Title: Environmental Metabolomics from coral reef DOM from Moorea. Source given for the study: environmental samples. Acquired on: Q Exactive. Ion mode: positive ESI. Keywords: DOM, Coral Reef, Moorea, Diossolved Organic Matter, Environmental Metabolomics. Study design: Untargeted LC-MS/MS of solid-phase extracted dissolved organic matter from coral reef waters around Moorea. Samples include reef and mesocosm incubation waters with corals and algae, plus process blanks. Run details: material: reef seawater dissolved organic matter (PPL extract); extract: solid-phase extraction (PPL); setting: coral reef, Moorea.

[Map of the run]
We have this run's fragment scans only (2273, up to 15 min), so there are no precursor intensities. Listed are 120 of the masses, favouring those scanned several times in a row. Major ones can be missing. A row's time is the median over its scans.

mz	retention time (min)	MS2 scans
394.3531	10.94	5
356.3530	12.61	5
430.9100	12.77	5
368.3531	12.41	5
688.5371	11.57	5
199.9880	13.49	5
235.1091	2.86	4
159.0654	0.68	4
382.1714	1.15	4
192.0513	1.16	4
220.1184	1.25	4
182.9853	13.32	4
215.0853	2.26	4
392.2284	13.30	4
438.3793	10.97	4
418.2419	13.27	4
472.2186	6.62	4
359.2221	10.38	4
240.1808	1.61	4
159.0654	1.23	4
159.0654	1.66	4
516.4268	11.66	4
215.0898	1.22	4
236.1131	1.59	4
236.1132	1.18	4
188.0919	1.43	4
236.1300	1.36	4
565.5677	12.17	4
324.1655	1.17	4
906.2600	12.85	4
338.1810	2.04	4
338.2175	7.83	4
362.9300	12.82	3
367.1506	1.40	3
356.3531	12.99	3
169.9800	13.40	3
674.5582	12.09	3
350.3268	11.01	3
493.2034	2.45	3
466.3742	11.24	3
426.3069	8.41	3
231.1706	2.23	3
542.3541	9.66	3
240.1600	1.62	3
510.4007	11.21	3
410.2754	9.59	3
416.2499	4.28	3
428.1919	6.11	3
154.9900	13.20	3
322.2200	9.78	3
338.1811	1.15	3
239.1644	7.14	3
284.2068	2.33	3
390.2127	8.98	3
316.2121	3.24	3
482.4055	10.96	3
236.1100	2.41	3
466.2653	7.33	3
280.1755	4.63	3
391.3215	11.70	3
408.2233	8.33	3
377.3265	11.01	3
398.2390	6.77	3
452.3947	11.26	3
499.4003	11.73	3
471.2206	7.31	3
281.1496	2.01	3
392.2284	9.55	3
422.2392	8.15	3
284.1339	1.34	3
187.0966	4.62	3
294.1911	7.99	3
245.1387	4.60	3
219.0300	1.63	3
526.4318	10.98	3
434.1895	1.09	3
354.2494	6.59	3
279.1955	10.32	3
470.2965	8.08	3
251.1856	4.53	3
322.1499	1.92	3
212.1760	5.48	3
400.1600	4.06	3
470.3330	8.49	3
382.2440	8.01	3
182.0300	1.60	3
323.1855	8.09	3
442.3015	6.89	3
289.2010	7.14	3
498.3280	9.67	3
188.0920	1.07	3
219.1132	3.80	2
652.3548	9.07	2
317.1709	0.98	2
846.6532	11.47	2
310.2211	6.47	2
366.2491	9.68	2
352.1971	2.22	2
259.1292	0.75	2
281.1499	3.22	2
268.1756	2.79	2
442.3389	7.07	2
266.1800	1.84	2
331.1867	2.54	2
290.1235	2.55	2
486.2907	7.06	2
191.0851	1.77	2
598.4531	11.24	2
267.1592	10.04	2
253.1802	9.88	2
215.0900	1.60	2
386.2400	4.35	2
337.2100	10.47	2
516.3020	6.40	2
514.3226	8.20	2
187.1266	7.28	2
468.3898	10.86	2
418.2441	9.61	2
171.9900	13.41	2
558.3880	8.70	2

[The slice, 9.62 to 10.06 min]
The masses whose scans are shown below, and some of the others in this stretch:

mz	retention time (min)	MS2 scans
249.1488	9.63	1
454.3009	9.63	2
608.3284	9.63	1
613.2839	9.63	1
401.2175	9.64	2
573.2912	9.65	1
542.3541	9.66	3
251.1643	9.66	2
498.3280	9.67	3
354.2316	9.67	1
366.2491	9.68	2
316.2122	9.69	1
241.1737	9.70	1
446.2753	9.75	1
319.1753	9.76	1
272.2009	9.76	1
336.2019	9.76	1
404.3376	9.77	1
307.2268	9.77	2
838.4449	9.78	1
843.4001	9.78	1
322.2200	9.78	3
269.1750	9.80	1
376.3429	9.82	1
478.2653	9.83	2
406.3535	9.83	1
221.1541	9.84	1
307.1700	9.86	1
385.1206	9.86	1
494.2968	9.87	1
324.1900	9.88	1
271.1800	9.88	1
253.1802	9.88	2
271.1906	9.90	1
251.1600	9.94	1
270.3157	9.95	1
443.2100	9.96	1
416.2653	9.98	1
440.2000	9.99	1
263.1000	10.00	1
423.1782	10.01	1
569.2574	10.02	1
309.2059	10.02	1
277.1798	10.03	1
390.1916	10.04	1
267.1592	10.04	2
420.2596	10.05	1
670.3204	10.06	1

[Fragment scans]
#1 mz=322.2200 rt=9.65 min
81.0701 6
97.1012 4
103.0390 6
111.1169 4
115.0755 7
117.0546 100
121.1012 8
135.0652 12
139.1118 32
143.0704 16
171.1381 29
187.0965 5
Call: Fragments with one fitting formula: 139.1118 C9H15O+, 121.1012 C9H13+, 117.0546 C5H9O3+, 115.0755 C6H11O2+, 103.0390 C4H7O3+, 81.0701 C6H9+. No formula scored well. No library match.

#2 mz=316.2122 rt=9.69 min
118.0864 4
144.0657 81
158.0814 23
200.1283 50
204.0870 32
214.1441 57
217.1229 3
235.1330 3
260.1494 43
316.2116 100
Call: Ion C16H30NO5+, likely [M+H]+ of C16H29NO5; structure open. (p = 0.72).
Assigned peaks: 118.0864 C5H12NO2+; 144.0657 C6H10NO3+; 158.0814 C7H12NO3+; 200.1283 C10H18NO3+; 204.0870 C8H14NO5+; 214.1441 C11H20NO3+; 217.1229 C14H17O2+; 235.1330 C14H19O3+; 260.1494 C12H22NO5+ loss of C4H8; 316.2116 precursor

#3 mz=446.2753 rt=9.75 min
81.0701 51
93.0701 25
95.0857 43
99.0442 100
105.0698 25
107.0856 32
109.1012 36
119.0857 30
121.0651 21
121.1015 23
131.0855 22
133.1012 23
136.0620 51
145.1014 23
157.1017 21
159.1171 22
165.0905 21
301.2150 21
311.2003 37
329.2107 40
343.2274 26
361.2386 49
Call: Tentative composition C22H40NO8+. This scan alone may not settle the call. (p = 0.69).
Assigned peaks: 81.0701 C6H9+; 93.0701 C7H9+; 95.0857 C7H11+; 99.0442 C5H7O2+; 105.0698 C8H9+; 107.0856 C8H11+; 109.1012 C8H13+; 119.0857 C9H11+; 121.0651 C8H9O+; 121.1015 C9H13+; 131.0855 C10H11+; 133.1012 C10H13+; 145.1014 C11H13+; 157.1017 C12H13+; 159.1171 C12H15+; 165.0905 C10H13O2+; 311.2003 C21H27O2+; 329.2107 C21H29O3+

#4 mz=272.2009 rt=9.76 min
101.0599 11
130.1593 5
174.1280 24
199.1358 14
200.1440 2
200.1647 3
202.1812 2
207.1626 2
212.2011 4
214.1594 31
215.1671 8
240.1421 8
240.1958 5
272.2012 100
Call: Tentative composition C18H26NO+. (p = 0.84).
Assigned peaks: 130.1593 C8H20N+; 174.1280 C12H16N+ loss of C6H10O; 199.1358 C14H17N+•; 200.1440 C14H18N+ loss of C4H8O; 214.1594 C15H20N+ loss of C3H6O; 215.1671 C15H21N+•; 272.2012 precursor

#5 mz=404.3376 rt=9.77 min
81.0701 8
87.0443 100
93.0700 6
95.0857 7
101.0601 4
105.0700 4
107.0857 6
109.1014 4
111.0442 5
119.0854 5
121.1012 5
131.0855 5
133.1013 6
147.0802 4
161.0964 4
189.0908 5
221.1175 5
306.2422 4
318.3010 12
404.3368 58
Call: Tentative composition C22H46NO5+. (p = 0.72).
Assigned peaks: 81.0701 C6H9+; 87.0443 C4H7O2+; 93.0700 C7H9+; 95.0857 C7H11+; 101.0601 C5H9O2+; 105.0700 C8H9+; 107.0857 C8H11+; 109.1014 C8H13+; 111.0442 C6H7O2+; 119.0854 C9H11+; 121.1012 C9H13+; 131.0855 C10H11+; 133.1013 C10H13+; 147.0802 C10H11O+; 161.0964 C11H13O+; 306.2422 C19H32NO2+; 318.3010 C18H40NO3+ loss of C4H6O2; 404.3368 precursor

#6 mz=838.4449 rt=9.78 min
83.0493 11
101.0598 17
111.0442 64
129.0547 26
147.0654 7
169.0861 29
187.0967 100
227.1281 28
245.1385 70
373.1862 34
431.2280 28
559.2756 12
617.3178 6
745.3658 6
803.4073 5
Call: Ion C39H68NO18+, likely [M+NH4]+ of C39H64O18; structure open. (p = 0.82).
Assigned peaks: 83.0493 C5H7O+; 101.0598 C5H9O2+; 111.0442 C6H7O2+; 129.0547 C6H9O3+; 147.0654 C6H11O4+; 169.0861 C9H13O3+; 187.0967 C9H15O4+; 227.1281 C12H19O4+; 245.1385 C12H21O5+; 373.1862 C18H29O8+; 431.2280 C21H35O9+; 559.2756 C27H43O12+; 617.3178 C30H49O13+; 745.3658 C36H57O16+; 803.4073 C39H63O17+ loss of H2O + NH3

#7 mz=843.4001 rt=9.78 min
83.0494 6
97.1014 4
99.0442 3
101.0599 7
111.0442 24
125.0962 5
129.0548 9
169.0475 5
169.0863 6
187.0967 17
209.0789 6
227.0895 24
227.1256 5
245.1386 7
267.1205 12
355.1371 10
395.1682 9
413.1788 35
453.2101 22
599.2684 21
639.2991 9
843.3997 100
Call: Appears at about the same time as scan 6, and the two masses fit one molecule, C39H64O18, as [M+NH4]+ there and [M+Na]+ here. The ion is then C39H64NaO18+.
Assigned peaks: 83.0494 C5H7O+; 97.1014 C7H13+; 99.0442 C5H7O2+; 101.0599 C5H9O2+; 111.0442 C6H7O2+; 125.0962 C8H13O+; 129.0548 C6H9O3+; 169.0475 C6H10NaO4+; 169.0863 C9H13O3+; 187.0967 C9H15O4+; 209.0789 C9H14NaO4+; 227.0895 C9H16NaO5+; 227.1256 C10H20NaO4+; 245.1386 C12H21O5+; 267.1205 C12H20NaO5+; 355.1371 C15H24NaO8+; 395.1682 C18H28NaO8+; 413.1788 C18H30NaO9+; 453.2101 C21H34NaO9+; 599.2684 C27H44NaO13+; 639.2991 C30H48NaO13+; 843.3997 precursor

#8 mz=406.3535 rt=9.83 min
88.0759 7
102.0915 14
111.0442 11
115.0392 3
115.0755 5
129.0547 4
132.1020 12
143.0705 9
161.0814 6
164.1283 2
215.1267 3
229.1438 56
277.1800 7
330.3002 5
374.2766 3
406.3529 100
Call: Ion formula C22H48NO5+; adduct and structure open. This scan alone may not settle the call.

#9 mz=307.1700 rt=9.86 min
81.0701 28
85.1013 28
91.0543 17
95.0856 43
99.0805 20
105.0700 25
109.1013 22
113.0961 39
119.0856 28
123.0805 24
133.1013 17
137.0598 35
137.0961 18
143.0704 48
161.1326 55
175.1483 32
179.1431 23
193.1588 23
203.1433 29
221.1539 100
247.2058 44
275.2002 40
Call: Fragments with one fitting formula: 161.1326 C12H17+, 143.0704 C7H11O3+, 137.0961 C9H13O+, 137.0598 C8H9O2+, 133.1013 C10H13+, 123.0805 C8H11O+, 119.0856 C9H11+, 113.0961 C7H13O+, 109.1013 C8H13+, 105.0700 C8H9+, 99.0805 C6H11O+, 95.0856 C7H11+, 91.0543 C7H7+, 85.1013 C6H13+, 81.0701 C6H9+. Commonly read as 91.0543 (benzyl or tropylium), though other structures fit. No formula scored well. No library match.

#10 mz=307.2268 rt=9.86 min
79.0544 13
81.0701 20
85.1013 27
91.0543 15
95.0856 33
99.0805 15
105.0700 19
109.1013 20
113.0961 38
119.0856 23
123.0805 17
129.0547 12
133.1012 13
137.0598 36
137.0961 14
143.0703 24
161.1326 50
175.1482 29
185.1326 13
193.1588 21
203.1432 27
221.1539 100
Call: Tentative composition C19H31O3+. (p = 0.80).
Assigned peaks: 79.0544 C6H7+; 81.0701 C6H9+; 85.1013 C6H13+; 91.0543 C7H7+; 95.0856 C7H11+; 99.0805 C6H11O+; 105.0700 C8H9+; 109.1013 C8H13+; 113.0961 C7H13O+; 119.0856 C9H11+; 123.0805 C8H11O+; 129.0547 C6H9O3+; 133.1012 C10H13+; 137.0598 C8H9O2+; 137.0961 C9H13O+; 143.0703 C7H11O3+; 161.1326 C12H17+; 175.1482 C13H19+; 193.1588 C13H21O+; 203.1432 C14H19O+; 221.1539 C14H21O2+ loss of C5H10O

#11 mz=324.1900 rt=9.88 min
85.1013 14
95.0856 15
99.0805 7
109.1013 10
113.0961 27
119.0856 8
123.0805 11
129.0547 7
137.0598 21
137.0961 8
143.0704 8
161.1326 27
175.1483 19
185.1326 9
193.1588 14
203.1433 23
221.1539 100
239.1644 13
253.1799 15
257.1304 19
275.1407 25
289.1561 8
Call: Fragments with one fitting formula: 161.1326 C12H17+, 143.0704 C7H11O3+, 137.0961 C9H13O+, 137.0598 C8H9O2+, 129.0547 C6H9O3+, 123.0805 C8H11O+, 119.0856 C9H11+, 113.0961 C7H13O+, 109.1013 C8H13+, 99.0805 C6H11O+, 95.0856 C7H11+, 85.1013 C6H13+. No formula scored well. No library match.

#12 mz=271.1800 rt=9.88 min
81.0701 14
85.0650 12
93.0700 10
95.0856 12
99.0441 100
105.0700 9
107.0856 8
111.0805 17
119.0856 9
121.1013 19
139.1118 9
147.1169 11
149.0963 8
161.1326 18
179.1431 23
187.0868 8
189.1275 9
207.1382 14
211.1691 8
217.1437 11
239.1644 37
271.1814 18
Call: Fragments with one fitting formula: 161.1326 C12H17+, 149.0963 C10H13O+, 147.1169 C11H15+, 139.1118 C9H15O+, 121.1013 C9H13+, 119.0856 C9H11+, 111.0805 C7H11O+, 107.0856 C8H11+, 105.0700 C8H9+, 95.0856 C7H11+, 93.0700 C7H9+, 85.0650 C5H9O+, 81.0701 C6H9+. No formula scored well. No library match.

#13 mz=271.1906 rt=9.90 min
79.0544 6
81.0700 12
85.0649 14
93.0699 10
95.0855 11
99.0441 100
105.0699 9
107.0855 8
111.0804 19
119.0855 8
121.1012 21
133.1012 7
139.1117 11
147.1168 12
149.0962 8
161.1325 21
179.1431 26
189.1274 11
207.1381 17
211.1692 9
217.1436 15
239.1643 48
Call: Ion C15H27O4+, likely [M+H]+ of C15H26O4; structure open. (p = 0.88).
Assigned peaks: 79.0544 C6H7+; 81.0700 C6H9+; 85.0649 C5H9O+; 93.0699 C7H9+; 95.0855 C7H11+; 99.0441 C5H7O2+; 105.0699 C8H9+; 107.0855 C8H11+; 111.0804 C7H11O+; 119.0855 C9H11+; 121.1012 C9H13+; 133.1012 C10H13+; 139.1117 C9H15O+; 147.1168 C11H15+; 149.0962 C10H13O+; 161.1325 C12H17+; 179.1431 C12H19O+ loss of C3H8O3; 189.1274 C13H17O+; 207.1381 C13H19O2+; 211.1692 C13H23O2+ loss of C2H4O2; 217.1436 C11H21O4+ loss of C4H6; 239.1643 C14H23O3+ loss of CH4O

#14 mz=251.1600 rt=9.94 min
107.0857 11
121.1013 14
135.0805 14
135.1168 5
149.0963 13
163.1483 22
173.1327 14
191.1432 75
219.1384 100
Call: No formula scored well. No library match.

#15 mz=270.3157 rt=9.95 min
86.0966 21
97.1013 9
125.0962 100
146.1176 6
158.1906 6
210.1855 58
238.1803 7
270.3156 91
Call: Ion formula C18H40N+; adduct and structure open. This scan alone may not settle the call. Much of the strong signal is not assigned to this ion.

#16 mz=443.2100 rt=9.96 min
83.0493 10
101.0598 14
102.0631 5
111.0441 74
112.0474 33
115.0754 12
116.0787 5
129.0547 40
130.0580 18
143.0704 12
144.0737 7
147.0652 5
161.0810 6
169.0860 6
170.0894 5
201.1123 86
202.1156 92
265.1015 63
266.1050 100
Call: Fragments with one fitting formula: 169.0860 C9H13O3+, 161.0810 C7H13O4+, 143.0704 C7H11O3+, 129.0547 C6H9O3+, 115.0754 C6H11O2+, 111.0441 C6H7O2+, 101.0598 C5H9O2+, 83.0493 C5H7O+. No formula scored well. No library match.

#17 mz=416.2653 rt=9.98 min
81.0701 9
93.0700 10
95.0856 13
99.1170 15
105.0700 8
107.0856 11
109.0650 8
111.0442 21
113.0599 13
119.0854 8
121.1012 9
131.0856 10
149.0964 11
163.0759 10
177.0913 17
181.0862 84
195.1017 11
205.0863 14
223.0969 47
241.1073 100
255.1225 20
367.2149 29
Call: Ion C21H38NO7+, likely [M+NH4]+ of C21H34O7; structure open. This scan alone may not settle the call. (p = 0.83).
Assigned peaks: 81.0701 C6H9+; 93.0700 C7H9+; 95.0856 C7H11+; 99.1170 C7H15+; 105.0700 C8H9+; 107.0856 C8H11+; 109.0650 C7H9O+; 111.0442 C6H7O2+; 113.0599 C6H9O2+; 119.0854 C9H11+; 121.1012 C9H13+; 131.0856 C10H11+; 149.0964 C10H13O+; 163.0759 C10H11O2+; 177.0913 C11H13O2+; 181.0862 C10H13O3+; 195.1017 C11H15O3+; 205.0863 C12H13O3+; 223.0969 C12H15O4+; 241.1073 C12H17O5+; 255.1225 C13H19O5+

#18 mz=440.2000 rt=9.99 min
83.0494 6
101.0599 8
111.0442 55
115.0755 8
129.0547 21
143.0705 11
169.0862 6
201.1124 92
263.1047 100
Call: Fragments with one fitting formula: 169.0862 C9H13O3+, 143.0705 C7H11O3+, 129.0547 C6H9O3+, 115.0755 C6H11O2+, 111.0442 C6H7O2+, 101.0599 C5H9O2+, 83.0494 C5H7O+. No formula scored well. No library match.

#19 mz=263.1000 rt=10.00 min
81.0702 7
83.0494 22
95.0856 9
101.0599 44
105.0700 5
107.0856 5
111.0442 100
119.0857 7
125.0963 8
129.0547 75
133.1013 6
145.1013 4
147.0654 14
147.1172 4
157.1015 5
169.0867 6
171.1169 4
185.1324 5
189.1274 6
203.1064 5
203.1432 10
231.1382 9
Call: Fragments with one fitting formula: 147.0654 C6H11O4+, 129.0547 C6H9O3+, 125.0963 C8H13O+, 111.0442 C6H7O2+, 107.0856 C8H11+, 101.0599 C5H9O2+, 95.0856 C7H11+, 83.0494 C5H7O+, 81.0702 C6H9+. No formula scored well. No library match.

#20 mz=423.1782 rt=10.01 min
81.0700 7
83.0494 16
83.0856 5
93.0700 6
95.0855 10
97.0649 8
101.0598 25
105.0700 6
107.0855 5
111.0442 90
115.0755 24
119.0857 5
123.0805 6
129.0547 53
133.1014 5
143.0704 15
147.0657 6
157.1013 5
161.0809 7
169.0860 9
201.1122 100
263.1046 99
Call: Ion C19H32ClO8+, likely [M+H]+ of C19H31ClO8; structure open. Another ion of the same compound would help confirm this. (p = 0.84).
Assigned peaks: 81.0700 C6H9+; 83.0494 C5H7O+; 83.0856 C6H11+; 93.0700 C7H9+; 95.0855 C7H11+; 97.0649 C6H9O+; 101.0598 C5H9O2+; 105.0700 C8H9+; 107.0855 C8H11+; 111.0442 C6H7O2+; 115.0755 C6H11O2+; 119.0857 C9H11+; 123.0805 C8H11O+; 129.0547 C6H9O3+; 133.1014 C10H13+; 143.0704 C7H11O3+; 147.0657 C6H11O4+; 157.1013 C12H13+; 161.0809 C7H13O4+; 169.0860 C9H13O3+; 201.1122 C10H17O4+; 263.1046 C12H20ClO4+

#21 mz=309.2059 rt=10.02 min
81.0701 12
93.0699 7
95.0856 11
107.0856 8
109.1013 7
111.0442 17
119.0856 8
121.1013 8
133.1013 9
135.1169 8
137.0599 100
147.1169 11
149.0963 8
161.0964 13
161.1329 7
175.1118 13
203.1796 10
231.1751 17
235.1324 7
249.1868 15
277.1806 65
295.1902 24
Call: Ion C18H29O4+, likely [M+H]+ of C18H28O4; structure open. (p = 0.79).
Assigned peaks: 81.0701 C6H9+; 93.0699 C7H9+; 95.0856 C7H11+; 107.0856 C8H11+; 109.1013 C8H13+; 111.0442 C6H7O2+; 119.0856 C9H11+; 121.1013 C9H13+; 133.1013 C10H13+; 135.1169 C10H15+; 137.0599 C8H9O2+; 147.1169 C11H15+; 149.0963 C10H13O+; 161.0964 C11H13O+; 161.1329 C12H17+; 175.1118 C12H15O+; 203.1796 C15H23+; 231.1751 C16H23O+ loss of C2H6O3; 235.1324 C14H19O3+ loss of C4H10O; 277.1806 C17H25O3+ loss of CH4O; 295.1902 C17H27O4+ loss of CH2

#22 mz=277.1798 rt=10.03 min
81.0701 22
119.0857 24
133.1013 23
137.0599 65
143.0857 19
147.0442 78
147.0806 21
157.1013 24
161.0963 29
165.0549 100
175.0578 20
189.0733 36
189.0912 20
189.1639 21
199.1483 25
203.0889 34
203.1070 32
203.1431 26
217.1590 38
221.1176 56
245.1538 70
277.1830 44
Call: Ion C17H25O3+, likely [M+H]+ of C17H24O3; structure open. (p = 0.75).
Assigned peaks: 81.0701 C6H9+; 119.0857 C9H11+; 133.1013 C10H13+; 137.0599 C8H9O2+; 143.0857 C11H11+; 147.0442 C9H7O2+; 147.0806 C10H11O+; 157.1013 C12H13+; 161.0963 C11H13O+; 165.0549 C9H9O3+; 189.0912 C12H13O2+ loss of C5H12O; 189.1639 C14H21+ loss of C3H4O3; 199.1483 C15H19+ loss of C2H6O3; 203.1070 C13H15O2+ loss of C4H10O; 203.1431 C14H19O+ loss of C3H6O2; 217.1590 C15H21O+ loss of C2H4O2; 221.1176 C13H17O3+ loss of C4H8; 245.1538 C16H21O2+ loss of CH4O; 277.1830 precursor

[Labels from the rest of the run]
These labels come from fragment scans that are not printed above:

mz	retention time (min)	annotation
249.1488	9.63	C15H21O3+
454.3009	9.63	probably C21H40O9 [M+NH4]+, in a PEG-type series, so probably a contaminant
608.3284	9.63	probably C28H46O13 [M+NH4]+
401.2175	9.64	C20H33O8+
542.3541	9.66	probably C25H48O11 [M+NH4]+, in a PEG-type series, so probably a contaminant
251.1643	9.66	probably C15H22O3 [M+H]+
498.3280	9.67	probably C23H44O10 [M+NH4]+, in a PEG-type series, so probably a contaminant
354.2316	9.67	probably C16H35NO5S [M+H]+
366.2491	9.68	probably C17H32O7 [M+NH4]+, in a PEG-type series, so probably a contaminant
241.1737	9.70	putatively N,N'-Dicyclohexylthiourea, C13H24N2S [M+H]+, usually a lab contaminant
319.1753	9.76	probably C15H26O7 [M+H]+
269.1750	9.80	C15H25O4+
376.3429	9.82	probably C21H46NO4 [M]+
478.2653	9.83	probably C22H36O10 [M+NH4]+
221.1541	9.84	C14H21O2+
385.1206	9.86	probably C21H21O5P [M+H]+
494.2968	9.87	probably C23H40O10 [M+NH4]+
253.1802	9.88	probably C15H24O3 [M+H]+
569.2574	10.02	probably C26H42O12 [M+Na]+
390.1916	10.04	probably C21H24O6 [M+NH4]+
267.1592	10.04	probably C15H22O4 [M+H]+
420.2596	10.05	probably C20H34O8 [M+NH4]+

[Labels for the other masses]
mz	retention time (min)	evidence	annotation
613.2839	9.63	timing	probably [M+Na]+ of the molecule that gives 608.3284 (C28H46O13)
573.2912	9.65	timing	probably [M+H-H2O]+ of the molecule that gives 608.3284 (C28H46O13)
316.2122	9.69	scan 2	probably C16H29NO5 [M+H]+
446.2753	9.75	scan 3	tentatively C22H40NO8+
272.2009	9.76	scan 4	tentatively C18H26NO+
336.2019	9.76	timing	probably [M+NH4]+ of the molecule that gives 319.1753 (C15H26O7)
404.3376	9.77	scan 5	tentatively C22H46NO5+
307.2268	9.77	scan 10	tentatively C19H31O3+
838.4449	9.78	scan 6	probably C39H64O18 [M+NH4]+
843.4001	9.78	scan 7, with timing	probably [M+Na]+ of the molecule that gives 838.4449 (C39H64O18)
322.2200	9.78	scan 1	unknown
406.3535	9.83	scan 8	probably C22H48NO5+
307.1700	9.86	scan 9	unknown
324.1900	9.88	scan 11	unknown
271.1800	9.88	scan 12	unknown
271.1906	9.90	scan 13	probably C15H26O4 [M+H]+
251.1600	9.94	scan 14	unknown
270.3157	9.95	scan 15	probably C18H40N+ (the spectrum may be mixed)
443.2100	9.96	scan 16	unknown
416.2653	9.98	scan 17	probably C21H34O7 [M+NH4]+
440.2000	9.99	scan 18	unknown
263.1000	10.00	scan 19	unknown
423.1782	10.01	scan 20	probably C19H31ClO8 [M+H]+
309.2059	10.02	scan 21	probably C18H28O4 [M+H]+
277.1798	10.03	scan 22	probably C17H24O3 [M+H]+
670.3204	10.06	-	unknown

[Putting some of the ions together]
- At 9.63 min, 3 masses probably come from one molecule, C28H46O13: 608.3284 [M+NH4]+, 613.2839 [M+Na]+ and 573.2912 [M+H-H2O]+.
- At 9.76 min, 2 masses probably come from one molecule, C15H26O7: 319.1753 [M+H]+ and 336.2019 [M+NH4]+.
- At 9.78 min, 2 masses probably come from one molecule, C39H64O18: 838.4449 [M+NH4]+ and 843.4001 [M+Na]+.